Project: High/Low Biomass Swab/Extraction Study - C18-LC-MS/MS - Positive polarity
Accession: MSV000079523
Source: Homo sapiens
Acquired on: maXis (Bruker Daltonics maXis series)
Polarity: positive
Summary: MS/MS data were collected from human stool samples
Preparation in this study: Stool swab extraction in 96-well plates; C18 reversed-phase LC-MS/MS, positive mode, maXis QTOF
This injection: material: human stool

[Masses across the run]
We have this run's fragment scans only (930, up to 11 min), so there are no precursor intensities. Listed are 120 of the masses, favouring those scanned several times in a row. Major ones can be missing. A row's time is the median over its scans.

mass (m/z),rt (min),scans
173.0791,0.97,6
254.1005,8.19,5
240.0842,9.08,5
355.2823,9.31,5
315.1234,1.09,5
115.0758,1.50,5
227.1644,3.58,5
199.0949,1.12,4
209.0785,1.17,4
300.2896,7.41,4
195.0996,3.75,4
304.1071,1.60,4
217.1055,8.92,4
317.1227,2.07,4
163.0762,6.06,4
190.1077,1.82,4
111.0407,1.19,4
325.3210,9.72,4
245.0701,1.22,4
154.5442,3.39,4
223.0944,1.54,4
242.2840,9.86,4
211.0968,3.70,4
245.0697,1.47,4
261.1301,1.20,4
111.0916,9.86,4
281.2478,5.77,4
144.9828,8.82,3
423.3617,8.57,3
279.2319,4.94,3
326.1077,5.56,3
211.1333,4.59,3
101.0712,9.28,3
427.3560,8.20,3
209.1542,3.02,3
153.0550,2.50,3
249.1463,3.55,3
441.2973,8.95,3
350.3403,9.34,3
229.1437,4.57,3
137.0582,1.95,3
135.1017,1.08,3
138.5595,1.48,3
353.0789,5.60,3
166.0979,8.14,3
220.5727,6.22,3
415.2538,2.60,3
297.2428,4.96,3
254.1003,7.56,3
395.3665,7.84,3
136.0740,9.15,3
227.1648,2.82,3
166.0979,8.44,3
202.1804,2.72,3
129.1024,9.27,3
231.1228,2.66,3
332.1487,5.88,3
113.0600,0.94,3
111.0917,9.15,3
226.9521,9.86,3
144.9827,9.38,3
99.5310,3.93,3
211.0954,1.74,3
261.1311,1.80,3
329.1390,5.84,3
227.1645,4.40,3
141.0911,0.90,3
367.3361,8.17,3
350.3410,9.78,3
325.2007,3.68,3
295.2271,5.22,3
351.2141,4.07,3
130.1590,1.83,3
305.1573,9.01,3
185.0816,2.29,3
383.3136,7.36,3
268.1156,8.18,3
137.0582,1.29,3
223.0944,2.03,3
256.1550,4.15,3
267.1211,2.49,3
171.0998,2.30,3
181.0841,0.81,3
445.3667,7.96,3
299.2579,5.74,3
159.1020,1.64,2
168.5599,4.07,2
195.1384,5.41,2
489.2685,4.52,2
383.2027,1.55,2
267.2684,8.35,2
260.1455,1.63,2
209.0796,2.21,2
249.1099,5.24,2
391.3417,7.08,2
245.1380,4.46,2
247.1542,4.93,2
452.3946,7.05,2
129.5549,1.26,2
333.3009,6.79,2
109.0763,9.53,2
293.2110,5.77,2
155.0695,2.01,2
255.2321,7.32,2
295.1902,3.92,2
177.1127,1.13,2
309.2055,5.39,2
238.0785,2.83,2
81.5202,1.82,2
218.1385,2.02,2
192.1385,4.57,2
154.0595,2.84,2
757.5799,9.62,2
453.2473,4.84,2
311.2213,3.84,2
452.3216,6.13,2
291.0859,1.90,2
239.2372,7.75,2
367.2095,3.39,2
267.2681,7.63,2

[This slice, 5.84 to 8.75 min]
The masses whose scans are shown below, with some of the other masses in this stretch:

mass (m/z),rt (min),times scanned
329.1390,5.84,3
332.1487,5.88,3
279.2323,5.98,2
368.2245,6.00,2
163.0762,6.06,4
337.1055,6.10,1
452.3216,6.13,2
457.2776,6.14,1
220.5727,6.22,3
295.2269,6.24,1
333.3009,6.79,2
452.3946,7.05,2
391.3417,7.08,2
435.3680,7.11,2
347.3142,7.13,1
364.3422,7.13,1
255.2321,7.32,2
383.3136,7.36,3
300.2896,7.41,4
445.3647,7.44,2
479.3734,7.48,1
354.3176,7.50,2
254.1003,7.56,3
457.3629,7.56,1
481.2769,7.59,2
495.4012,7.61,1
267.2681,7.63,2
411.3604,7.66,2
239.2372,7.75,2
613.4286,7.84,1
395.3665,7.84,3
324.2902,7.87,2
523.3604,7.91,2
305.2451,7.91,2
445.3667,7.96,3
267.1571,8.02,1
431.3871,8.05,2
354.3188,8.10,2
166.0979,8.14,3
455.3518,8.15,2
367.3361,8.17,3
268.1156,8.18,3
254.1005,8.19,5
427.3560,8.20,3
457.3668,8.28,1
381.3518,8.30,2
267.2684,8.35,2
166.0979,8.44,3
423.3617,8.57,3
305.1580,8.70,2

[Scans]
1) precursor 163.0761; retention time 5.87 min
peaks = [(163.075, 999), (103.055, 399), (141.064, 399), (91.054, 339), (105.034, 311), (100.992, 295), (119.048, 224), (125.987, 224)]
Ion C10H11O2+, likely [M+H]+ of C10H10O2; structure open.
Peaks: 91.054 C7H7+ (loss of C3H4O2) | 103.055 C8H7+ (loss of C2H4O2) | 105.034 C7H5O+ (loss of C3H6O) | 119.048 C8H7O+ (loss of C2H4O) | 163.075 C10H11O2+ precursor
Candidates for C10H10O2 [M+H]+, with the chance of each: Benzoylacetone, CC(=O)CC(=O)c1ccccc1: 0.41 | 4-(2-methoxyethenyl)benzaldehyde, COC=Cc1ccc(C=O)cc1: 0.06 | 2-methylidene-1-oxaspiro[4.5]deca-6,9-dien-8-one, C=C1CCC2(C=CC(=O)C=C2)O1: 0.05 | 6-methoxy-4H-chromene, COc1ccc2c(c1)CC=CO2: 0.03 | not listed: 0.45

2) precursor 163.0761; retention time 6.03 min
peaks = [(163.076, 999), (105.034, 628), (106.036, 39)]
Tentative composition C10H11O2+. A better scan would help confirm this.
Peaks: 105.034 C7H5O+ (loss of C3H6O) | 163.076 C10H11O2+ precursor
Candidates for C10H10O2 [M+H]+, with the chance of each: Allyl benzoate, C=CCOC(=O)c1ccccc1: 0.39 | Benzoylacetone, CC(=O)CC(=O)c1ccccc1: 0.14 | not listed: 0.47

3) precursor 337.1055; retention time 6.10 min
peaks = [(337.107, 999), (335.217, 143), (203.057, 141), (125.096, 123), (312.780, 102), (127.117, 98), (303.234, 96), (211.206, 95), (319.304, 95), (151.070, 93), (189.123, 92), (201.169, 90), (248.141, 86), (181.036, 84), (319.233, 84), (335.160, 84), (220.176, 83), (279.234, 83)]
Tentative composition C18H18NaO5+. This ion alone may not settle the call.

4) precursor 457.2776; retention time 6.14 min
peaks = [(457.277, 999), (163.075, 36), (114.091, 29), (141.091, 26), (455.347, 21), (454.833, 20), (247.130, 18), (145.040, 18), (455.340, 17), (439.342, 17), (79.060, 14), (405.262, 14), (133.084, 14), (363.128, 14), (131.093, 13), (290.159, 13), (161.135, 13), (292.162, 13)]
Tentative composition C22H42NaO8+. This ion alone may not settle the call.

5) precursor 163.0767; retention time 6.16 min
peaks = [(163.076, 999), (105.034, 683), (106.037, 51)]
Ion formula C10H11O2+; adduct and structure open.
Peaks: 105.034 C7H5O+ (loss of C3H6O) | 163.076 C10H11O2+ precursor
Candidates, with the chance of each: Allyl benzoate, C=CCOC(=O)c1ccccc1 as [M+H]+: 0.30 | Benzoylacetone, CC(=O)CC(=O)c1ccccc1 as [M+H]+: 0.11 | 3-hydroxypropyl benzoate, O=C(OCCCO)c1ccccc1 as [M+H-H2O]+: 0.06 | not listed: 0.53

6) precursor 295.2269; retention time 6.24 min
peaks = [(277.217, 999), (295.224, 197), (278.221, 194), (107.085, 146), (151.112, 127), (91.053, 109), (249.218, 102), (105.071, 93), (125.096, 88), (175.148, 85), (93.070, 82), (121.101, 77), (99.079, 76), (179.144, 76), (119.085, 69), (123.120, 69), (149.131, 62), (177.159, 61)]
Ion formula C18H31O3+; adduct and structure open.
Peaks: 91.053 C7H7+ | 93.070 C7H9+ | 99.079 C6H11O+ | 105.071 C8H9+ | 107.085 C8H11+ | 119.085 C9H11+ | 121.101 C9H13+ | 125.096 C8H13O+ | 149.131 C11H17+ | 151.112 C10H15O+ | 175.148 C13H19+ | 179.144 C12H19O+ | 277.217 C18H29O2+ (loss of H2O) | 295.224 C18H31O3+ precursor

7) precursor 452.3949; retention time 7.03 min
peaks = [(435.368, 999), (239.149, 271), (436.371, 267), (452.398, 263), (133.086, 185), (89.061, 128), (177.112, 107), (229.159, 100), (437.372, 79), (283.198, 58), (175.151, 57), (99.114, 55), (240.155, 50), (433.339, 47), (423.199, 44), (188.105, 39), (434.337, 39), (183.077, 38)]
Ion C24H54NO6+, likely [M+NH4]+ of C24H50O6; structure open. Class: Organooxygen compounds.
Peaks: 239.149 C10H23O6+ | 435.368 C24H51O6+ (loss of NH3) | 452.398 C24H54NO6+ precursor
Candidates for C24H50O6 [M+NH4]+, with the chance of each: CCCCCCCCCCCCCCOCCOCCOCCOCCOCCO: 0.52 | not listed: 0.48

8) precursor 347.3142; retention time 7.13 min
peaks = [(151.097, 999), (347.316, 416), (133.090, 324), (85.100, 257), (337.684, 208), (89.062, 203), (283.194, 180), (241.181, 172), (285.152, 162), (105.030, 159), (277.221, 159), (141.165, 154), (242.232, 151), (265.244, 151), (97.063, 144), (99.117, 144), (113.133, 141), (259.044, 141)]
Tentative composition C20H43O4+. Some main peaks are unassigned, so the spectrum may be mixed.

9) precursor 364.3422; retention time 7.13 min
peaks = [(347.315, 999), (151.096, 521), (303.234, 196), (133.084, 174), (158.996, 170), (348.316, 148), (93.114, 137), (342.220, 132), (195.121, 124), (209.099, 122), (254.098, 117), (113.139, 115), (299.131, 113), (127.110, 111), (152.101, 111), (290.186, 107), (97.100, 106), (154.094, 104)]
Tentative composition C20H46NO4+. The call may need more than this one scan. Some main peaks are unassigned, so the spectrum may be mixed.

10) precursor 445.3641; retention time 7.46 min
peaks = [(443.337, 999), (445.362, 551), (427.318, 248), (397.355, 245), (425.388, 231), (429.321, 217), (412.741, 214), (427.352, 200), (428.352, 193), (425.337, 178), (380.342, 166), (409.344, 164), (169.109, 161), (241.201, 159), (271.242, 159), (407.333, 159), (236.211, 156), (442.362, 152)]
Losses from the precursor: H2O to 427.352, 2 H2O to 409.344.

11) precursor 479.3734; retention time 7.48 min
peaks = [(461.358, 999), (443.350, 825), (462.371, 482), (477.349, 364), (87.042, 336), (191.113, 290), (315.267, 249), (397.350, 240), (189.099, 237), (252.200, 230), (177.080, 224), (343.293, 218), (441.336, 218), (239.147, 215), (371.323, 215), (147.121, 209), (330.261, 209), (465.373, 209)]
Tentative composition C29H51O5+. Some main peaks are unassigned, so the spectrum may be mixed.

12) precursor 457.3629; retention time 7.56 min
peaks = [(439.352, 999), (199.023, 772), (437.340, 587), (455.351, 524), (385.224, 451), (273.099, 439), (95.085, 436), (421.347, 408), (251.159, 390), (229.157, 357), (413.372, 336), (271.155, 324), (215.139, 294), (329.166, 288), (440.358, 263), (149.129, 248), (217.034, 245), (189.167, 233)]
Losses from the precursor: H2O to 439.352, CO2 to 413.372.

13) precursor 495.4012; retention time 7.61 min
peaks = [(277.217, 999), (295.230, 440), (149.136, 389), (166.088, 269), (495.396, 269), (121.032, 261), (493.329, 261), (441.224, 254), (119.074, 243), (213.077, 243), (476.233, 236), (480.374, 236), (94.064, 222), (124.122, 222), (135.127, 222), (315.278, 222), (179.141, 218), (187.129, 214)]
No confident match or formula.

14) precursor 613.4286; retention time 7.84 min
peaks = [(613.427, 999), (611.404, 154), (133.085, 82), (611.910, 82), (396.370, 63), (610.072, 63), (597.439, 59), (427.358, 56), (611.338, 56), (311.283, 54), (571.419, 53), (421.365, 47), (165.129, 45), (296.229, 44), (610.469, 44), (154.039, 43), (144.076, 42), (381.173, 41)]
Losses from the precursor: C2H2O to 571.419. By mass alone: 165.129 C11H17O+.

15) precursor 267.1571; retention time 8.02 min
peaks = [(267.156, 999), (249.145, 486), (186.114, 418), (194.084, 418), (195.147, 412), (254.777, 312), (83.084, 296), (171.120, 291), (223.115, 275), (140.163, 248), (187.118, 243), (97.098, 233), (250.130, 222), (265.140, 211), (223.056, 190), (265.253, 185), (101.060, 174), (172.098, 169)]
Losses from the precursor: NH3 to 250.130, H2O to 249.145.

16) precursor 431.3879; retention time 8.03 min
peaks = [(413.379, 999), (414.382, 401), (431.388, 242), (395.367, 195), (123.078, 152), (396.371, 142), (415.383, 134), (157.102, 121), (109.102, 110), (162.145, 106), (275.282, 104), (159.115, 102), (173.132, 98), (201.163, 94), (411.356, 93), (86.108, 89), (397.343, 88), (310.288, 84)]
Ion formula C29H51O2+; adduct and structure open.
Peaks: 109.102 C8H13+ | 157.102 C12H13+ | 173.132 C13H17+ | 201.163 C15H21+ | 395.367 C29H47+ (loss of 2 H2O) | 397.343 C28H45O+ | 413.379 C29H49O+ (loss of H2O) | 431.388 C29H51O2+ precursor

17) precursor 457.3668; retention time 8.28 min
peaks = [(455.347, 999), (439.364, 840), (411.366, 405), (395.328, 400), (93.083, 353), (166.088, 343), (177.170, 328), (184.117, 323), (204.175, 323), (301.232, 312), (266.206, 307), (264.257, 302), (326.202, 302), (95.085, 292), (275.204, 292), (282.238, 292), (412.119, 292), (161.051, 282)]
Tentative composition C30H49O3+. Some main peaks are unassigned, so the spectrum may be mixed.

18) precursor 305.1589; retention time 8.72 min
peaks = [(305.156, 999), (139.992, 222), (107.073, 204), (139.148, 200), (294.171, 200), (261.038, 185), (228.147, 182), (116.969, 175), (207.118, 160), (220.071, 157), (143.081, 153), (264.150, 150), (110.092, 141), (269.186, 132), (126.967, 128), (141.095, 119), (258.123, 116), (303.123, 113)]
By mass alone: 139.148 C10H19+.

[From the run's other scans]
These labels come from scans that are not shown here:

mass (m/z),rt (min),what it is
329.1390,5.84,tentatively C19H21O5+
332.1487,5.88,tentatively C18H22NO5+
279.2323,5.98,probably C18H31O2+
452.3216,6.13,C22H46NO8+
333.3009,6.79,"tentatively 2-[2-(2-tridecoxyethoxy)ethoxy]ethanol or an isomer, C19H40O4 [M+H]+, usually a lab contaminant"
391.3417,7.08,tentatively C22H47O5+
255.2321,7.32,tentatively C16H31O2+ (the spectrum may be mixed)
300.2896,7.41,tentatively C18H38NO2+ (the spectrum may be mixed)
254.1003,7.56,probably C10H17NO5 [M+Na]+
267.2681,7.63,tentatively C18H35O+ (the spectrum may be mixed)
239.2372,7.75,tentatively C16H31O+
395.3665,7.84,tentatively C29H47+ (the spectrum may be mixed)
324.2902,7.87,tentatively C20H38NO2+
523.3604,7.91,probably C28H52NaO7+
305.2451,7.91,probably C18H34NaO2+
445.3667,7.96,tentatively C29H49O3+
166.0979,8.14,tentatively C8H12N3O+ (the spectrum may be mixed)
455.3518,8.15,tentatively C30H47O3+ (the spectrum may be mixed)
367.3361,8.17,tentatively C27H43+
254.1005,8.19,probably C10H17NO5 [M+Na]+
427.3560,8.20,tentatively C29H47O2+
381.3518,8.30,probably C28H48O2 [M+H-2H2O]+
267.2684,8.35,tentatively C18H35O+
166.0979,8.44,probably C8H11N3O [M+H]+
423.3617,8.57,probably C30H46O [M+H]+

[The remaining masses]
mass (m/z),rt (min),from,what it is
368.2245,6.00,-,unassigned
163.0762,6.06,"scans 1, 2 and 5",probably C10H10O2 [M+H]+
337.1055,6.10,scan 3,tentatively C18H18NaO5+
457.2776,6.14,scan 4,tentatively C22H42NaO8+
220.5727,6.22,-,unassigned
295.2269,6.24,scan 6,C18H31O3+
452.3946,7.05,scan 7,probably C24H50O6 [M+NH4]+
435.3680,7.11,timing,probably [M+H]+ of the molecule that gives 452.3946 (C24H50O6)
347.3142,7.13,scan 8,tentatively C20H43O4+ (the spectrum may be mixed)
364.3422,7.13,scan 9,tentatively C20H46NO4+ (the spectrum may be mixed)
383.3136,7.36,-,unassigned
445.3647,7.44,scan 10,unassigned
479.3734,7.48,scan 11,tentatively C29H51O5+ (the spectrum may be mixed)
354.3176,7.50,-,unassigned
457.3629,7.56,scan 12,unassigned
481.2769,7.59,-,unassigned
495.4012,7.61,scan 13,unassigned
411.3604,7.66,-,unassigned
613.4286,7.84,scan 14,unassigned
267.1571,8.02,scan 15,unassigned
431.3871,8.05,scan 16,C29H51O2+
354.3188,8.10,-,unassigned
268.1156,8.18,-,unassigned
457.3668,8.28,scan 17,tentatively C30H49O3+ (the spectrum may be mixed)
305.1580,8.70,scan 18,unassigned

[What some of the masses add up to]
- At 7.05 min, 2 masses probably come from one molecule, C24H50O6: 452.3946 [M+NH4]+ and 435.3680 [M+H]+.